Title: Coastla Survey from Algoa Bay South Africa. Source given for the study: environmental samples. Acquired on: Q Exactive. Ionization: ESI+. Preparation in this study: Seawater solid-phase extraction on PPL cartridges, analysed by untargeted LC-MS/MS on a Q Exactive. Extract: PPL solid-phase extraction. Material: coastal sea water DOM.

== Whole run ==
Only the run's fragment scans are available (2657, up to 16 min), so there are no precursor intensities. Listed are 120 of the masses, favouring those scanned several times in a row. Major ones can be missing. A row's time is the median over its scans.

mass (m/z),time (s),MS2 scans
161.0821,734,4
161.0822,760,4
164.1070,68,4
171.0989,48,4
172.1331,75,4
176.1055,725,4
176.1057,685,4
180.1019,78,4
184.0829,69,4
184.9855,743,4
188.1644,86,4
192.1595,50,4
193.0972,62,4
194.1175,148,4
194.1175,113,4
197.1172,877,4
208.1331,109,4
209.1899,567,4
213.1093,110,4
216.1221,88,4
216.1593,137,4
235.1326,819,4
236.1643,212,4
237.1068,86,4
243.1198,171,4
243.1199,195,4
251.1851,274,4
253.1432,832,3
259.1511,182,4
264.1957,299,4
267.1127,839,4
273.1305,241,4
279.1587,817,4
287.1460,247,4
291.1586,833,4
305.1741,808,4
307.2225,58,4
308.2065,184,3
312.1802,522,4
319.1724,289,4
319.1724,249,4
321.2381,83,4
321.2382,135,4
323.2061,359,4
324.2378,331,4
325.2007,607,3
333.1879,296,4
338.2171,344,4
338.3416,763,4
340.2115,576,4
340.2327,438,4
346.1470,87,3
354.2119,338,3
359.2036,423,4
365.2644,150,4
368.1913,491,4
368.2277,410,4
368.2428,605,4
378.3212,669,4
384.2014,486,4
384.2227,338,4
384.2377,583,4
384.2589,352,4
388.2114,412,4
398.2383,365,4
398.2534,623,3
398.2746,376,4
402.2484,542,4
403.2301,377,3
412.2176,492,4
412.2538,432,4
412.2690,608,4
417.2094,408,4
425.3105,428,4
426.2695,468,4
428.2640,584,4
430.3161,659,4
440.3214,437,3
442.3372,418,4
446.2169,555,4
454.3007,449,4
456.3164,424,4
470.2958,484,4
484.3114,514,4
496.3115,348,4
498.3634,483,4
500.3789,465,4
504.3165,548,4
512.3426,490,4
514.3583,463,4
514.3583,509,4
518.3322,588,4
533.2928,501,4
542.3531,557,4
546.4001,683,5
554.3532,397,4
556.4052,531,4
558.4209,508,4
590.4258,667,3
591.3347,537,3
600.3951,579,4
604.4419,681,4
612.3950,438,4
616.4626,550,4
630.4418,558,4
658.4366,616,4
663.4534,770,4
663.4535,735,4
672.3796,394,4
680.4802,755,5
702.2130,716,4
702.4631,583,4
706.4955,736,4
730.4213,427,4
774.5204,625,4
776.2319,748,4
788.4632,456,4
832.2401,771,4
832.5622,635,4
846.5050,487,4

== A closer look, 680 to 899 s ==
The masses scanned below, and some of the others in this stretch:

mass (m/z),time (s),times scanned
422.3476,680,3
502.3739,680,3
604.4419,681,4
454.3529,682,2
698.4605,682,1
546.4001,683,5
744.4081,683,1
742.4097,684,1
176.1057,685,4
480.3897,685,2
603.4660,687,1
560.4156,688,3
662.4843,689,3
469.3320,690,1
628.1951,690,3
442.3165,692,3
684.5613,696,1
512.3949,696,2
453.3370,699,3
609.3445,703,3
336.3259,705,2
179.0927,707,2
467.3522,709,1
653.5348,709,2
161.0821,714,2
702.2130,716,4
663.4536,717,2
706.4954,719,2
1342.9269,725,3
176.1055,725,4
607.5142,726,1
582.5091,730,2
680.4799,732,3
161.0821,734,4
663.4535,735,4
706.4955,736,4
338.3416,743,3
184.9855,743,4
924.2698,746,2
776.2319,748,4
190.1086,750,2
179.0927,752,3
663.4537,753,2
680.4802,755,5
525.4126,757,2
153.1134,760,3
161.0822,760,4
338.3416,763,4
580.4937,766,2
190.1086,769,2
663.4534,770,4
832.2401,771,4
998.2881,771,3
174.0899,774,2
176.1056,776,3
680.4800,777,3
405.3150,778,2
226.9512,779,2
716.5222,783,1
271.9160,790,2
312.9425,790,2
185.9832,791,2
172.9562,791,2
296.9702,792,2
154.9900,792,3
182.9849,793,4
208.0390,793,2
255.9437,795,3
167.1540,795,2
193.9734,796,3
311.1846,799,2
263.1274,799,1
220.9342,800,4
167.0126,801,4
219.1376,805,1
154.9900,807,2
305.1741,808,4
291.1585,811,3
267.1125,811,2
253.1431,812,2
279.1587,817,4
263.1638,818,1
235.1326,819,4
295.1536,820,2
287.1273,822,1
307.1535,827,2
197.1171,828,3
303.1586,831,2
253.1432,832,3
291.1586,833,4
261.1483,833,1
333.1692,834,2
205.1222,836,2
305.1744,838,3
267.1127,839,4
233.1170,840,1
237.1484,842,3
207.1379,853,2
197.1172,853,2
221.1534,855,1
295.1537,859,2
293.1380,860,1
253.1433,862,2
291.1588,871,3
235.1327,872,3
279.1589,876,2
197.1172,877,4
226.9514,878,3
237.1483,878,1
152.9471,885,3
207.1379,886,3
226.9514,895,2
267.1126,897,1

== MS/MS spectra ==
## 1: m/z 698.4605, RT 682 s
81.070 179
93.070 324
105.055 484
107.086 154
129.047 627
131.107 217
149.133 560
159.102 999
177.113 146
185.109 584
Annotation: Small ions: 159.102 C8H15O3+, 149.133 C11H17+, 131.107 C7H15O2+, 107.086 C8H11+, 105.055 C4H9O3+, 93.070 C7H9+. Formula candidates: C34H69NO11P+ 0.21. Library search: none.

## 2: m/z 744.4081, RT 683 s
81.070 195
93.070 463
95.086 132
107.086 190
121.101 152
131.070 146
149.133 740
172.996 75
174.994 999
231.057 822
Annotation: Small ions: 149.133 C11H17+, 131.070 C6H11O3+, 121.101 C9H13+, 107.086 C8H11+, 95.086 C7H11+, 93.070 C7H9+. Formula candidates: C37H63NO12P+ 0.22. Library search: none.

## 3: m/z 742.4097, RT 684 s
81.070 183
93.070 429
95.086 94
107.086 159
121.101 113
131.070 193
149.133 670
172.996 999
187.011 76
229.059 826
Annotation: Small ions: 149.133 C11H17+, 131.070 C6H11O3+, 121.101 C9H13+, 107.086 C8H11+, 95.086 C7H11+, 93.070 C7H9+. Formula candidates: C48H56NO6+ 0.30. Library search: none.

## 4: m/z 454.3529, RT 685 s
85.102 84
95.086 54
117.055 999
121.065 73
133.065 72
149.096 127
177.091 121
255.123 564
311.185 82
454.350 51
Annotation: The ion is best explained as C26H48NO5+.
Peak assignments:
- 85.102 = C6H13+
- 95.086 = C7H11+
- 117.055 = C5H9O3+
- 121.065 = C8H9O+
- 133.065 = C9H9O+
- 149.096 = C10H13O+
- 177.091 = C11H13O2+
- 255.123 = C13H19O5+
- 311.185 = C17H27O5+
- 454.350 = C26H48NO5+ precursor

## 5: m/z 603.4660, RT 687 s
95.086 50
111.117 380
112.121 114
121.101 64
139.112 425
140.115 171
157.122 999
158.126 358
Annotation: Small ions: 157.122 C9H17O2+, 139.112 C9H15O+, 121.101 C9H13+, 111.117 C8H15+. No formula scored well. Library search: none.

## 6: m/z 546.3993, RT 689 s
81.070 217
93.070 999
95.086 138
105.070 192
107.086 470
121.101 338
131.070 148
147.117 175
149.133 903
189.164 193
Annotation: Tentative composition C29H56NO8+.
Peak assignments:
- 81.070 = C6H9+
- 93.070 = C7H9+
- 95.086 = C7H11+
- 105.070 = C8H9+
- 107.086 = C8H11+
- 121.101 = C9H13+
- 131.070 = C6H11O3+
- 147.117 = C11H15+
- 149.133 = C11H17+
- 189.164 = C14H21+

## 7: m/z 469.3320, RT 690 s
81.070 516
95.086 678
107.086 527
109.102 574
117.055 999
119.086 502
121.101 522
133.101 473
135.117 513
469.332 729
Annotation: Ion formula C30H45O4+; adduct and structure open.
Peak assignments:
- 81.070 = C6H9+
- 95.086 = C7H11+
- 107.086 = C8H11+
- 109.102 = C8H13+
- 117.055 = C5H9O3+
- 119.086 = C9H11+
- 121.101 = C9H13+
- 133.101 = C10H13+
- 135.117 = C10H15+
- 469.332 = C30H45O4+ precursor

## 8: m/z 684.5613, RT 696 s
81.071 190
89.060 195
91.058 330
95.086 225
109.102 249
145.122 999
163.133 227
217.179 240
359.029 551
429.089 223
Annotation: Small ions: 163.133 C8H19O3+, 145.122 C8H17O2+, 109.102 C8H13+, 95.086 C7H11+, 89.060 C4H9O2+. No formula scored well. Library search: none.

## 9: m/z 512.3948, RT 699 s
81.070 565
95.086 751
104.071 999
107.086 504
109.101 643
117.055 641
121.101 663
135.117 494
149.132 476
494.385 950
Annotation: Tentative composition C29H54NO6+. Another ion of the same compound would help confirm this.
Peak assignments:
- 81.070 = C6H9+
- 95.086 = C7H11+
- 104.071 = C4H10NO2+
- 107.086 = C8H11+
- 109.101 = C8H13+
- 117.055 = C5H9O3+
- 121.101 = C9H13+
- 135.117 = C10H15+
- 149.132 = C11H17+
- 494.385 = C29H52NO5+

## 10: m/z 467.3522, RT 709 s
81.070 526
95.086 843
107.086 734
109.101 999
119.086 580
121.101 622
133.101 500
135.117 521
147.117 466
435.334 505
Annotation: Level 3: related to the [M+H-H2O]+ ion of enoxolone, CC1(C(=O)O)CCC2(C)CCC3(C)C(=CC(=O)C4C5(C)CCC(O)C(C)(C)C5CCC43C)C2C1, with +CH2 (+14.0157 Da). Ion formula C31H47O3+. Probably one more CH2 (methylated form or homolog); the site is not known. The formula is firmer than the structure.
Peak assignments:
- 81.070 = C6H9+
- 95.086 = C7H11+
- 107.086 = C8H11+
- 109.101 = C8H13+
- 119.086 = C9H11+
- 121.101 = C9H13+
- 133.101 = C10H13+
- 135.117 = C10H15+
- 147.117 = C11H15+

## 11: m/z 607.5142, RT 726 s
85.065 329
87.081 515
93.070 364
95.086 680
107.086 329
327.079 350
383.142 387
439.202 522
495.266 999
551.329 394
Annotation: Small ions: 107.086 C8H11+, 95.086 C7H11+, 87.081 C5H11O+. No formula scored well. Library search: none.

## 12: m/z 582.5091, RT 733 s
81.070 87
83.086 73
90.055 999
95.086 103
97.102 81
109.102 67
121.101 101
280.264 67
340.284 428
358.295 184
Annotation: Likely formula C35H67NO5 ([M+H]+, ion C35H68NO5+).
Candidates for C35H67NO5 [M+H]+, with the chance of each:
- COC(=O)CNC(=O)CC(CCCCCCCCCCCC(C)C)OC(=O)CCCCCCCCCCCC(C)C (in silico) 20%
- not listed 80%
Peak assignments:
- 81.070 = C6H9+
- 83.086 = C6H11+
- 90.055 = C3H8NO2+
- 95.086 = C7H11+
- 97.102 = C7H13+
- 109.102 = C8H13+
- 121.101 = C9H13+
- 280.264 = C18H34NO+
- 340.284 = C20H38NO3+
- 358.295 = C20H40NO4+

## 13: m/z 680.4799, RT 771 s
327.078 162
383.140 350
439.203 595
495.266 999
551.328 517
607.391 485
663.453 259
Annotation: Likely Tris(2,4-di-tert-butylphenyl)phosphate, CC(C)(C)c1ccc(OP(=O)(Oc2ccc(C(C)(C)C)cc2C(C)(C)C)Oc2ccc(C(C)(C)C)cc2C(C)(C)C)c(C(C)(C)C)c1 (C42H63O4P, [M+NH4]+).
Candidates for C42H63O4P [M+NH4]+, with the chance of each:
- Tris(2,4-di-tert-butylphenyl)phosphate, CC(C)(C)c1ccc(OP(=O)(Oc2ccc(C(C)(C)C)cc2C(C)(C)C)Oc2ccc(C(C)(C)C)cc2C(C)(C)C)c(C(C)(C)C)c1 84%
- not listed 16%
Peak assignments:
- 327.078 = C18H16O4P+
- 383.140 = C22H24O4P+
- 439.203 = C26H32O4P+
- 495.266 = C30H40O4P+
- 551.328 = C34H48O4P+
- 607.391 = C38H56O4P+
- 663.453 = C42H64O4P+

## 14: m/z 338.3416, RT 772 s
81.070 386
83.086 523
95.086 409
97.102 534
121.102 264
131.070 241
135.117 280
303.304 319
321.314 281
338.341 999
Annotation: Likely formula C22H43NO ([M+H]+, ion C22H44NO+).
Peak assignments:
- 81.070 = C6H9+
- 83.086 = C6H11+
- 95.086 = C7H11+
- 97.102 = C7H13+
- 121.102 = C9H13+
- 135.117 = C10H15+
- 303.304 = C22H39+
- 321.314 = C22H41O+
- 338.341 = C22H44NO+ precursor

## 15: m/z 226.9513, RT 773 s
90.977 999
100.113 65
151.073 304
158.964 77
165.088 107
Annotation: Likely salt cluster ion. A better scan would help confirm this.

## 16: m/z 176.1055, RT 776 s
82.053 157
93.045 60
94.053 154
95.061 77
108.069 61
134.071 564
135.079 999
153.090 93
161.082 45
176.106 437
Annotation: Small ions: 134.071 C7H8N3+. No formula scored well. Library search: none.

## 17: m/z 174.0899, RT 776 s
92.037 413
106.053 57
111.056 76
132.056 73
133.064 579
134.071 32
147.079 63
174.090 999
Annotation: Precursor loses HCN to 147.079. Small ions: 134.071 C7H8N3+, 132.056 C7H6N3+. No formula scored well. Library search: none.

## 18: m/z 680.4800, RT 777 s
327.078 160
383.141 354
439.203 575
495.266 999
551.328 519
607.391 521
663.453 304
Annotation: Likely Tris(2,4-di-tert-butylphenyl)phosphate, CC(C)(C)c1ccc(OP(=O)(Oc2ccc(C(C)(C)C)cc2C(C)(C)C)Oc2ccc(C(C)(C)C)cc2C(C)(C)C)c(C(C)(C)C)c1 (C42H63O4P, [M+NH4]+).
Candidates for C42H63O4P [M+NH4]+, with the chance of each:
- Tris(2,4-di-tert-butylphenyl)phosphate, CC(C)(C)c1ccc(OP(=O)(Oc2ccc(C(C)(C)C)cc2C(C)(C)C)Oc2ccc(C(C)(C)C)cc2C(C)(C)C)c(C(C)(C)C)c1 84%
- not listed 16%
Peak assignments:
- 327.078 = C18H16O4P+
- 383.141 = C22H24O4P+
- 439.203 = C26H32O4P+
- 495.266 = C30H40O4P+
- 551.328 = C34H48O4P+
- 607.391 = C38H56O4P+
- 663.453 = C42H64O4P+

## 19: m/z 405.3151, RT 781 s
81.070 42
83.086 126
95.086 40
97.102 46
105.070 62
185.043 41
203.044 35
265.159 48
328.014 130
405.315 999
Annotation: Small ions: 95.086 C7H11+. No formula scored well. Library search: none.

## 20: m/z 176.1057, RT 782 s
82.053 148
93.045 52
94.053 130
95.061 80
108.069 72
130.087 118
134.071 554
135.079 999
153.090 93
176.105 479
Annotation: Small ions: 134.071 C7H8N3+. No formula scored well. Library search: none.

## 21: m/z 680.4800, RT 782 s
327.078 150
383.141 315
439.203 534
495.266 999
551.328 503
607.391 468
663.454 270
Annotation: Likely Tris(2,4-di-tert-butylphenyl)phosphate, CC(C)(C)c1ccc(OP(=O)(Oc2ccc(C(C)(C)C)cc2C(C)(C)C)Oc2ccc(C(C)(C)C)cc2C(C)(C)C)c(C(C)(C)C)c1 (C42H63O4P, [M+NH4]+).
Candidates for C42H63O4P [M+NH4]+, with the chance of each:
- Tris(2,4-di-tert-butylphenyl)phosphate, CC(C)(C)c1ccc(OP(=O)(Oc2ccc(C(C)(C)C)cc2C(C)(C)C)Oc2ccc(C(C)(C)C)cc2C(C)(C)C)c(C(C)(C)C)c1 84%
- not listed 16%
Peak assignments:
- 327.078 = C18H16O4P+
- 383.141 = C22H24O4P+
- 439.203 = C26H32O4P+
- 495.266 = C30H40O4P+
- 551.328 = C34H48O4P+
- 607.391 = C38H56O4P+
- 663.454 = C42H64O4P+

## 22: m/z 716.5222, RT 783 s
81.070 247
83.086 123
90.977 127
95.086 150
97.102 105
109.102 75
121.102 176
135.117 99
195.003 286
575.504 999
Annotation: [M+H]+ of PE 34:2, C39H74NO8P (rule-based lipid annotation). Only the total of carbons and double bonds is known.
Peak assignments:
- 81.070 = C6H9+
- 83.086 = C6H11+
- 95.086 = C7H11+
- 97.102 = C7H13+
- 109.102 = C8H13+
- 121.102 = C9H13+
- 135.117 = C10H15+
- 575.504 = C37H67O4+

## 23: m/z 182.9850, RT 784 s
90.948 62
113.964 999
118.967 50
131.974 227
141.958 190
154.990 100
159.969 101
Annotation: Likely inorganic or metal-containing ion.

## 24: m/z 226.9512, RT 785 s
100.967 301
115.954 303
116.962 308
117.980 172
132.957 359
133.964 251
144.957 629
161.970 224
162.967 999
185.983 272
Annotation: Likely salt cluster ion.

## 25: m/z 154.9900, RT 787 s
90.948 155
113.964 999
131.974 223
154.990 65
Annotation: Likely inorganic or metal-containing ion.

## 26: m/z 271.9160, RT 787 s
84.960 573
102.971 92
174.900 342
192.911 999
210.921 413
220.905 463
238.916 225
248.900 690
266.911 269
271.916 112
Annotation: Likely inorganic or metal-containing ion.

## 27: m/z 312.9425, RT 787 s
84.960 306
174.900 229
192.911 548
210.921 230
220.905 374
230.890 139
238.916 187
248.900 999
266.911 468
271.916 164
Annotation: Likely inorganic or metal-containing ion.

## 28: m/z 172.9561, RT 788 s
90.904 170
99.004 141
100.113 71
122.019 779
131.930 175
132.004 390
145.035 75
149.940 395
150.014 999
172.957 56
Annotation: Likely iron adduct ion: FeC4H6N2Cl+. A better scan would help confirm this.

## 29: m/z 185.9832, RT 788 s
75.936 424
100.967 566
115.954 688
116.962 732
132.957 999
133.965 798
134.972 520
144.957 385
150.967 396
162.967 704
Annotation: Likely inorganic or metal-containing ion.

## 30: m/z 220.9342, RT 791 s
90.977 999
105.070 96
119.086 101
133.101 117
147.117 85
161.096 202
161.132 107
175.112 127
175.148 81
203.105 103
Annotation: No formula scored well. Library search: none.

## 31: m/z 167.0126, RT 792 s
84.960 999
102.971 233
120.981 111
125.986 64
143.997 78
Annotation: Likely calcium adduct ion: CaC5H7N2O2+.

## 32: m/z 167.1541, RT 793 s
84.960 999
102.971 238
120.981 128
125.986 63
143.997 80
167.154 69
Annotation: Likely inorganic or metal-containing ion. A better scan would help confirm this.

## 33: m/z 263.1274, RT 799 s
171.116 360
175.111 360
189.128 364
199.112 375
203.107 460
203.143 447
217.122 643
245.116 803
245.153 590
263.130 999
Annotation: Precursor loses CH2O2 to 217.122, C2H4O2 to 203.107, CH2O2 + H2O to 199.112, C2H2O3 to 189.128. No formula scored well. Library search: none.

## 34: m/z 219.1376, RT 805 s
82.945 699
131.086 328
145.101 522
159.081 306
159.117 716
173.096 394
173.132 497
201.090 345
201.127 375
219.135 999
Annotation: Precursor loses H2O to 201.127, CH2O2 to 173.132, C2H6O to 173.096, C2H4O2 to 159.117. Small ions: 173.132 C13H17+, 159.117 C12H15+, 145.101 C11H13+, 131.086 C10H11+. No formula scored well. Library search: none.

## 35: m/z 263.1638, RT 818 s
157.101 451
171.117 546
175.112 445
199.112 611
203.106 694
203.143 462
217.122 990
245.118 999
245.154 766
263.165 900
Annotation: Ion formula C16H23O3+; adduct and structure open.
Peak assignments:
- 157.101 = C12H13+
- 171.117 = C13H15+
- 175.112 = C12H15O+
- 199.112 = C14H15O+
- 203.106 = C13H15O2+
- 203.143 = C14H19O+
- 217.122 = C14H17O2+
- 245.154 = C16H21O2+
- 263.165 = C16H23O3+ precursor

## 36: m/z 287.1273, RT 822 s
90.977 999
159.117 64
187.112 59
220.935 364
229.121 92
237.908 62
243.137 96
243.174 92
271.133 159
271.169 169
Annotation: Tentative composition C17H19O4+. Possibly formed in the source. Some main peaks are unassigned, so the spectrum may be mixed.

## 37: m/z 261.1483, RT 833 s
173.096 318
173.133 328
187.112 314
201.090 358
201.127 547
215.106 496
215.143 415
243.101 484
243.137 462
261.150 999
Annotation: Ion formula C16H21O3+; adduct and structure open.
Peak assignments:
- 173.096 = C12H13O+
- 173.133 = C13H17+
- 187.112 = C13H15O+
- 201.127 = C14H17O+
- 215.106 = C14H15O2+
- 215.143 = C15H19O+
- 261.150 = C16H21O3+ precursor

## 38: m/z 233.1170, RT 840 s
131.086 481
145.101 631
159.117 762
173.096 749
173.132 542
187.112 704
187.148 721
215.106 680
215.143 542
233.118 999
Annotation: Ion formula C14H17O3+; adduct and structure open.
Peak assignments:
- 131.086 = C10H11+
- 145.101 = C11H13+
- 159.117 = C12H15+
- 173.096 = C12H13O+
- 187.112 = C13H15O+
- 215.106 = C14H15O2+
- 233.118 = C14H17O3+ precursor

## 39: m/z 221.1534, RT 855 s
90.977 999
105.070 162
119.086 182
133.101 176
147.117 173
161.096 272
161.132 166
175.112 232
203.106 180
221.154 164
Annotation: Ion formula C14H21O2+; adduct and structure open.
Peak assignments:
- 105.070 = C8H9+
- 119.086 = C9H11+
- 133.101 = C10H13+
- 147.117 = C11H15+
- 161.096 = C11H13O+
- 161.132 = C12H17+
- 175.112 = C12H15O+
- 221.154 = C14H21O2+ precursor

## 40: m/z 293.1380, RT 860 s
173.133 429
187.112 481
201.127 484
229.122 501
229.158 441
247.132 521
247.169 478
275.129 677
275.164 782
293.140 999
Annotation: Ion formula C16H21O5+; adduct and structure open.
Peak assignments:
- 173.133 = C13H17+
- 187.112 = C13H15O+
- 201.127 = C14H17O+
- 229.122 = C15H17O2+
- 275.129 = C16H19O4+
- 293.140 = C16H21O5+ precursor

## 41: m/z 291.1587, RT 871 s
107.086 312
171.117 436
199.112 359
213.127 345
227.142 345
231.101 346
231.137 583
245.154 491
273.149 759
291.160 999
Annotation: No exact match. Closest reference: Damsin, C=C1C(=O)OC2C1CCC(C)C1CCC(=O)C12C ([M+H]+ 249.1485), shifted by +42.0106 (+C2H2O). Ion C17H23O4+, neutral C17H22O4. The scaffold is a hypothesis.
Peak assignments:
- 107.086 = C8H11+
- 171.117 = C13H15+
- 199.112 = C14H15O+
- 213.127 = C15H17O+
- 227.142 = C16H19O+
- 231.137 = C15H19O2+
- 245.154 = C16H21O2+
- 273.149 = C17H21O3+
- 291.160 = C17H23O4+ precursor

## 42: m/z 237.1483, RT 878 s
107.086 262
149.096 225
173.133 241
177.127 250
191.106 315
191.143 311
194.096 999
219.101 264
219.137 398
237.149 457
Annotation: Likely formula C14H20O3 ([M+H]+, ion C14H21O3+).
Peak assignments:
- 107.086 = C8H11+
- 149.096 = C10H13O+
- 173.133 = C13H17+
- 177.127 = C12H17O+
- 191.106 = C12H15O2+
- 191.143 = C13H19O+
- 219.137 = C14H19O2+
- 237.149 = C14H21O3+ precursor

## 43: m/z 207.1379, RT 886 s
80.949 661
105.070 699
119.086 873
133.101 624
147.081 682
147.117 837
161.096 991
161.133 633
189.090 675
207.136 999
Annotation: Precursor loses CH2O2 to 161.133, C2H6O to 161.096, C2H4O2 to 147.117. Formula candidates: C13H19O2+ 0.90. If C13H19O2+: assigned product ions: 161.133 C12H17+, 161.096 C11H13O+, 147.117 C11H15+, 147.081 C10H11O+, 133.101 C10H13+, 119.086 C9H11+, 105.070 C8H9+. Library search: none.

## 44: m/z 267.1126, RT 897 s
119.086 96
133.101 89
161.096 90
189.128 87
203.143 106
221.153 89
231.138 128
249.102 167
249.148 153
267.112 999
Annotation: Precursor loses H2O to 249.102. Small ions: 161.096 C11H13O+, 133.101 C10H13+, 119.086 C9H11+. No formula scored well. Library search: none.

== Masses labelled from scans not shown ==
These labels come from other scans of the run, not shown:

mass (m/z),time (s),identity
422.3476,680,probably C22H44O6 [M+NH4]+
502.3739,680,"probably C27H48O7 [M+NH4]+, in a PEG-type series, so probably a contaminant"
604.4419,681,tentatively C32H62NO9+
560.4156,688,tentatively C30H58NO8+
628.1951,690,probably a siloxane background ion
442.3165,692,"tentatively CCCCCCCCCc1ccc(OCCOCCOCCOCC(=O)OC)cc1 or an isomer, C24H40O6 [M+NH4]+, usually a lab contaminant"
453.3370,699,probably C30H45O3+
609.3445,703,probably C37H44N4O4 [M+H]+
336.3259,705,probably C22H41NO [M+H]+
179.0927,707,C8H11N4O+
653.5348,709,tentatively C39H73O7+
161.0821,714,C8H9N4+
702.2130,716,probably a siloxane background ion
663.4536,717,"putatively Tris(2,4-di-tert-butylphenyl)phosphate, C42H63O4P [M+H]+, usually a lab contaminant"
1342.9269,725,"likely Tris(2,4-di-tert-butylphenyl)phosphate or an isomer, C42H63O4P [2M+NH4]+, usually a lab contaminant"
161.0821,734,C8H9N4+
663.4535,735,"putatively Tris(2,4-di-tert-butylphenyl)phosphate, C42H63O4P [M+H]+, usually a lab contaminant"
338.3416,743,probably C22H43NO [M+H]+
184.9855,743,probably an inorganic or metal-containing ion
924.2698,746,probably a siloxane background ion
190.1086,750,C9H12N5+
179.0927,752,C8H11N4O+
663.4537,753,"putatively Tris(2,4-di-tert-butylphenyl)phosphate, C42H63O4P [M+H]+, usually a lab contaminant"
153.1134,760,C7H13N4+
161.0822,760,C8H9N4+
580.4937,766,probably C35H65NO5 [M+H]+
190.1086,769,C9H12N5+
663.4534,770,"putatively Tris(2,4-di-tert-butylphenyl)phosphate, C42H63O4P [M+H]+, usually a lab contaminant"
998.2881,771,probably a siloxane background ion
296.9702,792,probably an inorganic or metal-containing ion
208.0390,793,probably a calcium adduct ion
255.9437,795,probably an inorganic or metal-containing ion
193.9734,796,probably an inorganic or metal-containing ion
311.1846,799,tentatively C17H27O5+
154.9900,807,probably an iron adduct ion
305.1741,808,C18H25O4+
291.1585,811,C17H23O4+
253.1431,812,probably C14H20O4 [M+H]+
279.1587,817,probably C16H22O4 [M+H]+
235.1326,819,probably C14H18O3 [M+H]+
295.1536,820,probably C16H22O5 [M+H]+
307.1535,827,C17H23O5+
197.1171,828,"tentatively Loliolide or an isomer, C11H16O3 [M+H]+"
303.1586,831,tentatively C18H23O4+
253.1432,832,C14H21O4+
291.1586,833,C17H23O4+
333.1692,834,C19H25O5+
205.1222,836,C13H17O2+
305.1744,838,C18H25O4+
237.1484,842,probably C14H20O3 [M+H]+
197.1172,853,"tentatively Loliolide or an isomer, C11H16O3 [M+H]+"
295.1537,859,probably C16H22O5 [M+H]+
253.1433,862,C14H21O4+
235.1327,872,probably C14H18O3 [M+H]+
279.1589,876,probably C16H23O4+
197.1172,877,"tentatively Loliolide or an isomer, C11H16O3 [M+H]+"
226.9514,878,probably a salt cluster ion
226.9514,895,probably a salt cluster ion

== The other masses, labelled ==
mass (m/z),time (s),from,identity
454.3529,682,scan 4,C26H48NO5+
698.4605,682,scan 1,unlabelled
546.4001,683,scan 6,"tentatively C29H56NO8+, in a PEG-type series, so probably a contaminant"
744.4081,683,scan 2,unlabelled
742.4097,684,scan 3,unlabelled
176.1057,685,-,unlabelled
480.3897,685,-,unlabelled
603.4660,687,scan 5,unlabelled
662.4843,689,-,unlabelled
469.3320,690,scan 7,C30H45O4+
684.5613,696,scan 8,unlabelled
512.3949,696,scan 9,tentatively C29H54NO6+
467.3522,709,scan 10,C31H47O3+
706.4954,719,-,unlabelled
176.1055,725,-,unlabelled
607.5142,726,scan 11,unlabelled
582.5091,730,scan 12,probably C35H67NO5 [M+H]+
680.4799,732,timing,"probably [M+NH4]+ of the molecule that gives 663.4535 (putatively Tris(2,4-di-tert-butylphenyl)phosphate), usually a lab contaminant"
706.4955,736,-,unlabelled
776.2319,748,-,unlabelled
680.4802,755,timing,"probably [M+NH4]+ of the molecule that gives 663.4537 (putatively Tris(2,4-di-tert-butylphenyl)phosphate), usually a lab contaminant"
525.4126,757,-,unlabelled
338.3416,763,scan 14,probably C22H43NO [M+H]+
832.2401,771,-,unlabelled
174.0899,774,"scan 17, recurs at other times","unlabelled (perhaps background, or a peak's tail)"
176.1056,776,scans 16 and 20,unlabelled
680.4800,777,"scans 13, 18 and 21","likely Tris(2,4-di-tert-butylphenyl)phosphate, C42H63O4P [M+NH4]+, usually a lab contaminant"
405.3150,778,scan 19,unlabelled
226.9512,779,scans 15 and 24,probably a salt cluster ion
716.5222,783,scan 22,"PE 34:2, C39H74NO8P [M+H]+"
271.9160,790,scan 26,probably an inorganic or metal-containing ion
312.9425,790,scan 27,probably an inorganic or metal-containing ion
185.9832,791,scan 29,probably an inorganic or metal-containing ion
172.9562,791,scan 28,probably an iron adduct ion
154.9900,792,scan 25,probably an inorganic or metal-containing ion
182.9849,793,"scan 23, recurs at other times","probably an inorganic or metal-containing ion (perhaps background, or a peak's tail)"
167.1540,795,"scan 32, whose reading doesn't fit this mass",unlabelled
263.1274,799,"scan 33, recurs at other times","unlabelled (perhaps background, or a peak's tail)"
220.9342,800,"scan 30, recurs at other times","unlabelled (perhaps background, or a peak's tail)"
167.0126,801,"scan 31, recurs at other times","probably a calcium adduct ion (perhaps background, or a peak's tail)"
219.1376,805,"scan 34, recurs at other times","unlabelled (perhaps background, or a peak's tail)"
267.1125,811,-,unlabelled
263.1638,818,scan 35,C16H23O3+
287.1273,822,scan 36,tentatively C17H19O4+ (the spectrum may be mixed)
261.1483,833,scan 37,C16H21O3+
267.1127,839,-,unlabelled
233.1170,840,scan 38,C14H17O3+
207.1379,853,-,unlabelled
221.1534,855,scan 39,C14H21O2+
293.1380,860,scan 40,C16H21O5+
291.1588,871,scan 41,probably C17H22O4 [M+H]+
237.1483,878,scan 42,probably C14H20O3 [M+H]+
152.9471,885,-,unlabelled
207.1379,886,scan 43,unlabelled
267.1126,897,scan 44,unlabelled

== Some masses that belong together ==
- At 735 s, 2 masses probably come from one molecule, putatively Tris(2,4-di-tert-butylphenyl)phosphate (C42H63O4P), usually a lab contaminant: 663.4535 [M+H]+ and 680.4799 [M+NH4]+.
- At 753 s, 2 masses probably come from one molecule, putatively Tris(2,4-di-tert-butylphenyl)phosphate (C42H63O4P), usually a lab contaminant: 663.4537 [M+H]+ and 680.4802 [M+NH4]+.